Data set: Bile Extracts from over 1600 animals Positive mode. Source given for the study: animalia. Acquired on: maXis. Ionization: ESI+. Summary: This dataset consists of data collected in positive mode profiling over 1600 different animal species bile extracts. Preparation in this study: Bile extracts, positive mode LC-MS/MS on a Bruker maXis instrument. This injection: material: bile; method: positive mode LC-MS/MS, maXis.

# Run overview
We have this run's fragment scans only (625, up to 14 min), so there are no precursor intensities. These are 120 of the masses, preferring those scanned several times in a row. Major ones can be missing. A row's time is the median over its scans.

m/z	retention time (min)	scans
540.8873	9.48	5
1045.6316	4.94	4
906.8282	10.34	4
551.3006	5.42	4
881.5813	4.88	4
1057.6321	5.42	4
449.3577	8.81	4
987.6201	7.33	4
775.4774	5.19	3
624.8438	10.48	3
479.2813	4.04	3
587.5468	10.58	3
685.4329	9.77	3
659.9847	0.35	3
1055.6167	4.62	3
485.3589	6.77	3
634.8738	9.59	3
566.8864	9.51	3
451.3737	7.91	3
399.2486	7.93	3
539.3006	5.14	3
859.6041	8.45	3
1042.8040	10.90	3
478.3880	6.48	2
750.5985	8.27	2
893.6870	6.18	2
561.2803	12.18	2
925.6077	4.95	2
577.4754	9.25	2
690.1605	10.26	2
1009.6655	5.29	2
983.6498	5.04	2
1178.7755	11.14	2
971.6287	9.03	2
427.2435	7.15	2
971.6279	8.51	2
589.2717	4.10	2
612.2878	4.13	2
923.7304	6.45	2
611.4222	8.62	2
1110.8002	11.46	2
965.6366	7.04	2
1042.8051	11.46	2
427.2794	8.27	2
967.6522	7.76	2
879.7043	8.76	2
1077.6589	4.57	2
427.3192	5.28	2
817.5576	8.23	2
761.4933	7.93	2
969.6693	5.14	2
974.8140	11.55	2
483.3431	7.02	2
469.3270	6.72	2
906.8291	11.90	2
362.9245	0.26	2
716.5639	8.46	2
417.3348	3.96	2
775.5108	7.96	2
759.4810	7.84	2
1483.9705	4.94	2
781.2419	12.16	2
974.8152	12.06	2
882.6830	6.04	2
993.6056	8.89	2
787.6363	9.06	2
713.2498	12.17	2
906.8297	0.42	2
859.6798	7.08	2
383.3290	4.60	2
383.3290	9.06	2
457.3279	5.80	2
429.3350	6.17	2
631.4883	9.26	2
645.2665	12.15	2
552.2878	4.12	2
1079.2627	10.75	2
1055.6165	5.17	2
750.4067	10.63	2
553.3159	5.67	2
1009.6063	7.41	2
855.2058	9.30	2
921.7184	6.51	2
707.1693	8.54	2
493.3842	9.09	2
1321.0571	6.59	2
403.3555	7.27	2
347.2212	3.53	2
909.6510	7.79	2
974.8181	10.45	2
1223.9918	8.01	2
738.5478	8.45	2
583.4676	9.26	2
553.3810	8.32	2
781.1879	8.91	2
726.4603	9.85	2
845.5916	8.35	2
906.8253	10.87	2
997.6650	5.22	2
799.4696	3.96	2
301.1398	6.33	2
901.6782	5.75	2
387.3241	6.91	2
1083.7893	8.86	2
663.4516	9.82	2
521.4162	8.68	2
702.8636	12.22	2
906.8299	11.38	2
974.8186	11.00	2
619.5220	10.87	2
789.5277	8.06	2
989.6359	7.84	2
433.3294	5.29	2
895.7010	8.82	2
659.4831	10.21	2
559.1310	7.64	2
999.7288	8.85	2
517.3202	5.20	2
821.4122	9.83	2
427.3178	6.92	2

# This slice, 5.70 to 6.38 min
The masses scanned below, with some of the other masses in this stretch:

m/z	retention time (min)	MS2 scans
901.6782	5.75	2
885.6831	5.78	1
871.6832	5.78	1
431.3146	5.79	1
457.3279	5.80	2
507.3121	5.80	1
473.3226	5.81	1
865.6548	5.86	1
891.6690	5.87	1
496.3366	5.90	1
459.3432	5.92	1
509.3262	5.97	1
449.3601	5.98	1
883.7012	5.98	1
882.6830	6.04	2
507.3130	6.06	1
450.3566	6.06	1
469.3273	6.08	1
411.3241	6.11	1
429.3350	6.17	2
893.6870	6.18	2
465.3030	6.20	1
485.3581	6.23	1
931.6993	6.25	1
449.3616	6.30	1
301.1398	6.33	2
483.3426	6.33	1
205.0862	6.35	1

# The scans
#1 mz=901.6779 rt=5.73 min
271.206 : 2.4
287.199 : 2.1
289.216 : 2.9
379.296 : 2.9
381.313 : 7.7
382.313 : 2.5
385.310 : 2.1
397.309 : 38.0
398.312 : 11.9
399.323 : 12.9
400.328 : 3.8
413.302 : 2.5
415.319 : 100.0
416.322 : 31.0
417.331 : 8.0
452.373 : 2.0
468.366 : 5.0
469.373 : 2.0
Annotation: Fragments: 415.319 C27H43O3+, 397.309 C27H41O2+. Ion formula C54H93O10+; adduct and structure open. Estimated probability 0.98.

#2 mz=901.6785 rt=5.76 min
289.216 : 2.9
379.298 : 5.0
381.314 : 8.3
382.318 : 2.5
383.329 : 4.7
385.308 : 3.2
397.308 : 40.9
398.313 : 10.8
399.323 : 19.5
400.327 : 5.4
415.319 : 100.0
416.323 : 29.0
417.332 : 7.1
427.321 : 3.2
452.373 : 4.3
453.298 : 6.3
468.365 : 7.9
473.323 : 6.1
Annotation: Peaks explained: 415.319 C27H43O3+, 399.323 C27H43O2+, 397.308 C27H41O2+. Ion formula C54H93O10+; adduct and structure open. Estimated probability 0.98. Likely class: Steroids and steroid derivatives.

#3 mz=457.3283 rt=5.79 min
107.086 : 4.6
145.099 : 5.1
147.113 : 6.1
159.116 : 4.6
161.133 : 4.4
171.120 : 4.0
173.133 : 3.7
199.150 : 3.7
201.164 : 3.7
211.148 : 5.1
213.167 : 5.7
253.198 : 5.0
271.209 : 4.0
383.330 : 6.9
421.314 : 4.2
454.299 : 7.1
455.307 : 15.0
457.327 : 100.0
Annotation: Precursor loses C2H2O3 to 383.330. Ion formula C29H45O4+; adduct and structure open. A better scan would help confirm this.

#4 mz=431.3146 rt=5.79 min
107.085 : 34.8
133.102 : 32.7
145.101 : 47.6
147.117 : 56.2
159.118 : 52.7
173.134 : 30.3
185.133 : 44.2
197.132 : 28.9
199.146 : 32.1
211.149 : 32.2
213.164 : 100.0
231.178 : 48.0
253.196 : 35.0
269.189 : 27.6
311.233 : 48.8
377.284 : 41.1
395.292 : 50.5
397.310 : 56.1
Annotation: Fragment formulas: 213.164 C16H21+, 147.117 C11H15+. Ion formula C27H43O4+; adduct and structure open. Estimated probability 1.00.

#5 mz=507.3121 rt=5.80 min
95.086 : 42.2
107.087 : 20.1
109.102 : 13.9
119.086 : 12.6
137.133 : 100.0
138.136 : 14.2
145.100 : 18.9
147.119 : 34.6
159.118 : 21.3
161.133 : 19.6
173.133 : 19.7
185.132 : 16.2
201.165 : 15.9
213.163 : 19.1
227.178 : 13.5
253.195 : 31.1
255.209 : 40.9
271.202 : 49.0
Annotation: Fragments with one fitting formula: 173.133 C13H17+, 161.133 C12H17+, 137.133 C10H17+, 109.102 C8H13+, 95.086 C7H11+.

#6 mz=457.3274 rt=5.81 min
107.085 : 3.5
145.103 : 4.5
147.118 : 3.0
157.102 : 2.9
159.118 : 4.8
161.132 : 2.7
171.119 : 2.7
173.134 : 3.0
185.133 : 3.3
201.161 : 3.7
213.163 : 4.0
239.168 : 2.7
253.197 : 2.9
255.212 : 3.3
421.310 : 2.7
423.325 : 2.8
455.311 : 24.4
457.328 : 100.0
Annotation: Precursor loses 2 H2O to 421.310. Ion formula C29H45O4+; adduct and structure open. A better scan would help confirm this.

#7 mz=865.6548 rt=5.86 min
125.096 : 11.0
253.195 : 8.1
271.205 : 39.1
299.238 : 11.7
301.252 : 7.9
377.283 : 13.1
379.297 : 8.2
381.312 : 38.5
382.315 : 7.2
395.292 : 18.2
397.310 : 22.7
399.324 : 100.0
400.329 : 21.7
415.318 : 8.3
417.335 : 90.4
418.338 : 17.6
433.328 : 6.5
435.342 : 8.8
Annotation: Ion formula probably C54H89O8+. A better scan would help confirm this. Estimated probability 0.75.

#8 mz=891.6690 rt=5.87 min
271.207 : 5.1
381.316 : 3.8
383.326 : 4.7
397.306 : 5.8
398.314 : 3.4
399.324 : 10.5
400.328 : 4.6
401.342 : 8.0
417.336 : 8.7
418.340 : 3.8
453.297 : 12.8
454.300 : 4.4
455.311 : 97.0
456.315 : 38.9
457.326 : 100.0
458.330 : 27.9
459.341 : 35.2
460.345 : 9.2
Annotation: Fragments: 459.341 C27H48NaO4+, 271.207 C19H27O+. Ion formula probably C54H92NaO8+. Estimated probability 0.73.

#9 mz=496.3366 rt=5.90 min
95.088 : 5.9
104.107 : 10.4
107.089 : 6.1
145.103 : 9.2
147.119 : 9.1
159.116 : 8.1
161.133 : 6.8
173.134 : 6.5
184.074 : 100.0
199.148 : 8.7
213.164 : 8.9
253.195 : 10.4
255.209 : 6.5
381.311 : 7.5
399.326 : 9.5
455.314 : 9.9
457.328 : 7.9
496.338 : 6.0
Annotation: Fragments: 455.314 C22H48O7P+, 253.195 C19H25+, 213.164 C16H21+, 199.148 C15H19+, 145.103 C11H13+, 104.107 C5H14NO+. Fragments are those of a lysophosphatidylcholine. Mass fits LPC 16:0, C24H50NO7P, as [M+H]+. The spectrum gives chain length, not branching or attachment site.

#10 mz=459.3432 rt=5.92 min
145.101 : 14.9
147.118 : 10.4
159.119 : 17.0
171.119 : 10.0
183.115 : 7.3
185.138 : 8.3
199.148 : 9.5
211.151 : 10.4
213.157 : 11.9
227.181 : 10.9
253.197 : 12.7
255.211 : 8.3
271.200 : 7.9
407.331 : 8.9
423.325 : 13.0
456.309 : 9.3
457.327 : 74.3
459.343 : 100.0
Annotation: Precursor loses 2 H2O to 423.325. Ion formula C29H47O4+; adduct and structure open. A better scan would help confirm this.

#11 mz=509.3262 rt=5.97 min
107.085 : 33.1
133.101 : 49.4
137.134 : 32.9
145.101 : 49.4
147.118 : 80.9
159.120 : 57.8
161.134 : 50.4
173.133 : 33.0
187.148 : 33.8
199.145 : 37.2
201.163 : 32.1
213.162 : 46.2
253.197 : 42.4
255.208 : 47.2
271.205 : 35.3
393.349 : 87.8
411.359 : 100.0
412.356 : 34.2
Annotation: Fragments with one fitting formula: 145.101 C11H13+, 133.101 C10H13+.

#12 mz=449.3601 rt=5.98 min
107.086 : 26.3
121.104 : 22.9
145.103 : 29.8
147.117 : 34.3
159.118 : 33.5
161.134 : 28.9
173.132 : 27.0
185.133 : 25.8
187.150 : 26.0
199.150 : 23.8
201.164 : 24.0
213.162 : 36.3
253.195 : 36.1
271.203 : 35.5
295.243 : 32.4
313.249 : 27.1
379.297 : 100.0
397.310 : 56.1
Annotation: Peaks explained: 397.310 C27H41O2+, 379.297 C27H39O+, 213.162 C16H21+, 161.134 C12H17+, 159.118 C12H15+, 147.117 C11H15+. Ion formula probably C28H49O4+. Estimated probability 0.86.

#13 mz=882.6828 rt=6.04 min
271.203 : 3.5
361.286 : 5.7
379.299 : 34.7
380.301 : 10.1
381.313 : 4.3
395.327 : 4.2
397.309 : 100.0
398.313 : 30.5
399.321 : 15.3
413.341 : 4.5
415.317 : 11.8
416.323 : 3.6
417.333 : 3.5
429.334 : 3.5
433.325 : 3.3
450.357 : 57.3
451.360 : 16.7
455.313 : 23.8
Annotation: C54H92NO8+; most likely C27H44O4 as [2M+NH4]+. No structure assigned. Estimated probability 0.82. Likely class: Steroids and steroid derivatives. This ion alone may not settle the call.

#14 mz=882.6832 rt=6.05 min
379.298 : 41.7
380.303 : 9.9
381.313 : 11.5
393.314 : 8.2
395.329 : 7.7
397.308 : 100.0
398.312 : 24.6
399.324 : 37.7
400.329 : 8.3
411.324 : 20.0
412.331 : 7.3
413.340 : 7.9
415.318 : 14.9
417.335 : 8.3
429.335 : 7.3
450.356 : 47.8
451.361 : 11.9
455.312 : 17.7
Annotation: C54H92NO8+; most likely C27H44O4 as [2M+NH4]+. No structure assigned. Estimated probability 0.81. Likely class: Steroids and steroid derivatives. This ion alone may not settle the call.

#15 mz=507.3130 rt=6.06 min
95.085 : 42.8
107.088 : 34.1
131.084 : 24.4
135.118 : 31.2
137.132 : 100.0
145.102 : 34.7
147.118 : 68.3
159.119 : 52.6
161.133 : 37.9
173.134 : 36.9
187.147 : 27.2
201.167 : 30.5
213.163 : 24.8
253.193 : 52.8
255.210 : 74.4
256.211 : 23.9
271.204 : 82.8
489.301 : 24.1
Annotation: Precursor loses H2O to 489.301. Fragments with one fitting formula: 161.133 C12H17+, 137.132 C10H17+, 135.118 C10H15+.

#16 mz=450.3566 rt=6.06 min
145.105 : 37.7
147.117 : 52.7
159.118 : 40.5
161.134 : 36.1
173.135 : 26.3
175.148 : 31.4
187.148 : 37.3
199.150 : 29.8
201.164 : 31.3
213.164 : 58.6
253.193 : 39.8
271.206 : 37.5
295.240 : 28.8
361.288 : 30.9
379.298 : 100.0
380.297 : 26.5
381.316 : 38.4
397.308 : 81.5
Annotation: Appears at about the same time as scan 13, and the two masses fit one molecule, C27H44O4, as [2M+NH4]+ there and [M+NH4]+ here. So this ion is probably C27H48NO4+.

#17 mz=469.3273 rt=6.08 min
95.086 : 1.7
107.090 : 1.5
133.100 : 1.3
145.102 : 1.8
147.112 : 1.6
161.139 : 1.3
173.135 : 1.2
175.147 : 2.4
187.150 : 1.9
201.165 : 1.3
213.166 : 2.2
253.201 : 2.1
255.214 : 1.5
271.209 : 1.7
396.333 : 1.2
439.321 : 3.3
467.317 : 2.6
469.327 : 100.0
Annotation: Assigned product ions: 439.321 C27H44NaO3+, 145.102 C11H13+, 95.086 C7H11+. Ion formula probably C28H46NaO4+.

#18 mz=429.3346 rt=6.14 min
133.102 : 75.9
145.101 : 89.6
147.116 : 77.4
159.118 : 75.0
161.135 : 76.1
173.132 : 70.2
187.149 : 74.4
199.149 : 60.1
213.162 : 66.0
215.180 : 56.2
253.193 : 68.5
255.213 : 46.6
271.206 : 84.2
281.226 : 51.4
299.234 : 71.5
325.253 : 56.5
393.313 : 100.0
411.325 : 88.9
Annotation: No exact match. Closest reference: 5beta-Cholestane-3alpha,7alpha,12alpha,26-tetrol, CC(CO)CCCC(C)C1CCC2C3C(O)CC4CC(O)CCC4(C)C3CC(O)C12C ([M+H-2H2O]+ 401.3414), shifted by +27.9949 (+CO). That gives C28H45O3+. The formula is firmer than the structure.

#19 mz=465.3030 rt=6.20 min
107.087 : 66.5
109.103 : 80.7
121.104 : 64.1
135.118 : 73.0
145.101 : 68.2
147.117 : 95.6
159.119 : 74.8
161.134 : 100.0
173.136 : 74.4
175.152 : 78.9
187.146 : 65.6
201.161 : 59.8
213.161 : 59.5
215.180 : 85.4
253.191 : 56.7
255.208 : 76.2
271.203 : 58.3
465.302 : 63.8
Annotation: Fragment formulas: 255.208 C19H27+, 215.180 C16H23+, 175.152 C10H23S+, 161.134 C12H17+, 159.119 C9H19S+, 147.117 C11H15+. Ion formula probably C27H45O4S+. Estimated probability 0.70.

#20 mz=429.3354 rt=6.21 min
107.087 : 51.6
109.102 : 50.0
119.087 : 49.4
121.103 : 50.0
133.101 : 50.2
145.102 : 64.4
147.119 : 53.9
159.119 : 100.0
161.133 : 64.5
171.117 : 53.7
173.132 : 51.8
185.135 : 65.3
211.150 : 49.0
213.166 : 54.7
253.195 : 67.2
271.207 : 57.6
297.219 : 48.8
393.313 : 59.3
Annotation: Precursor loses 2 H2O to 393.313. Assigned ions: 253.195 C19H25+, 161.133 C12H17+. Ion formula probably C28H45O3+. Estimated probability 0.80.

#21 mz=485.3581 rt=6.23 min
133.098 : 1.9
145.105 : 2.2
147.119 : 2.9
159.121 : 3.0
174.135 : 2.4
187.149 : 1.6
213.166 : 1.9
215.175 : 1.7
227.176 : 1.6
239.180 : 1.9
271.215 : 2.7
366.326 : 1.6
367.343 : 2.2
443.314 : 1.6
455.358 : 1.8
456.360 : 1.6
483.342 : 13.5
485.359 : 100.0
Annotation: Precursor loses C3H6 to 443.314.

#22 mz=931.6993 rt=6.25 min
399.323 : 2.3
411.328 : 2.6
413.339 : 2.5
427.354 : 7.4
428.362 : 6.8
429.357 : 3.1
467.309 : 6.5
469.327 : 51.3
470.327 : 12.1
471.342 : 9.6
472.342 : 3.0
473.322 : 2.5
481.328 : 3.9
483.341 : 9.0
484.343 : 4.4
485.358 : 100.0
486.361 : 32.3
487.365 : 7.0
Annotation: Ion formula probably C56H97O10+. The selected precursor is its M+2 isotope peak. Estimated probability 0.64.

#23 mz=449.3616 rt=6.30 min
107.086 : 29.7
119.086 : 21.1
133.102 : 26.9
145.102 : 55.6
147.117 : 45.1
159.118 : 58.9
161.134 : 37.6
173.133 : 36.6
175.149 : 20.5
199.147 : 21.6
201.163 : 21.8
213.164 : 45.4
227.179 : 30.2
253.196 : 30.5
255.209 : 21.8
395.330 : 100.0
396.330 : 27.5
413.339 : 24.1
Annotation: Fragment formulas: 395.330 C28H43O+, 159.118 C12H15+. Level 3: related to the [M+H]+ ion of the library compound, COC(=O)C(C)=CCCC(C)C1CCC2C3C(O)CC4CC(O)CCC4(C)C3CC(O)C12C, with +H2 -O (-13.9793 Da). That gives C28H48O4 ([M+H]+). Suggests a carbonyl reduced to CH2. The formula is firmer than the structure.

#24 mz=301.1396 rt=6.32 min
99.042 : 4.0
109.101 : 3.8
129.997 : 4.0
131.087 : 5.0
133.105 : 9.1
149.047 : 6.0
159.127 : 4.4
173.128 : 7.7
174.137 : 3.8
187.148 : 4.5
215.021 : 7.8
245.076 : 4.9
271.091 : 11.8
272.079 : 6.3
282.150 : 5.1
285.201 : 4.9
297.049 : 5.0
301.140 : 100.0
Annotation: Precursor loses C4H8 to 245.076. Ion formula probably C16H22NaO4+. A better scan would help confirm this.

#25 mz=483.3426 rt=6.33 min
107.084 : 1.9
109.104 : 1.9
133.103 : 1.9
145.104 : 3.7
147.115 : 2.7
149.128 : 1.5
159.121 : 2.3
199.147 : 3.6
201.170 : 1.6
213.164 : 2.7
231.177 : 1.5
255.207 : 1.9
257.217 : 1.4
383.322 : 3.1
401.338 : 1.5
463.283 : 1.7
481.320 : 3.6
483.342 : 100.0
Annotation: Ion formula probably C29H48NaO4+. This ion alone may not settle the call.

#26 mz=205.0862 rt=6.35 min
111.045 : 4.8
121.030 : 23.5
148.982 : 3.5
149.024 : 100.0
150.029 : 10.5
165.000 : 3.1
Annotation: Assigned ions: 149.024 C8H5O3+, 111.045 C6H7O2+. Ion formula C12H13O3+; adduct and structure open. Estimated probability 0.99.
Chance of each structure for C12H14O4 [M+H-H2O]+:
42% Monobutyl phthalate, CCCCOC(=O)c1ccccc1C(=O)O
58% other

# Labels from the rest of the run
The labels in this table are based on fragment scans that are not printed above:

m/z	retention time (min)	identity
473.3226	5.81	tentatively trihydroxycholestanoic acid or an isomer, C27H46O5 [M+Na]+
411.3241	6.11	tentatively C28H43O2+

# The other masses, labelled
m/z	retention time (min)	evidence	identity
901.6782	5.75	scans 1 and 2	C54H93O10+
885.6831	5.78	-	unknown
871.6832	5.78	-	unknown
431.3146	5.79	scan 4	C27H43O4+
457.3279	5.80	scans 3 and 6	probably C29H45O4+
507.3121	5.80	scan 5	unknown
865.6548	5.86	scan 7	tentatively C54H89O8+
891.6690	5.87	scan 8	tentatively C54H92NaO8+
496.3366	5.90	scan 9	LPC 16:0, C24H50NO7P [M+H]+
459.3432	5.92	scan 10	probably C29H47O4+
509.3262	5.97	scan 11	unknown
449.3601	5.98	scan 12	tentatively C28H49O4+
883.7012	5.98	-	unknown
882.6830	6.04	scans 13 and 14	probably C27H44O4 [2M+NH4]+
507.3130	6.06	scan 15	unknown
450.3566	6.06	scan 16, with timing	probably [M+NH4]+ of the molecule that gives 882.6830 (C27H44O4)
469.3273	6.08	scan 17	tentatively C28H46NaO4+
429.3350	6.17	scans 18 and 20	C28H45O3+
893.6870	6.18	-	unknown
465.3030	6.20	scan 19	tentatively C27H45O4S+
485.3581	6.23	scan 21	unknown
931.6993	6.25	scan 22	perhaps an isotope peak of C56H97O10+
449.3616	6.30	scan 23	probably C28H48O4 [M+H]+
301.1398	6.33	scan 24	tentatively C16H22NaO4+
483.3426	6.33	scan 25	tentatively C29H48NaO4+
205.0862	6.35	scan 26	C12H13O3+

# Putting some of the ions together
- At 6.04 min, 2 masses probably come from one molecule, C27H44O4: 882.6830 [2M+NH4]+ and 450.3566 [M+NH4]+.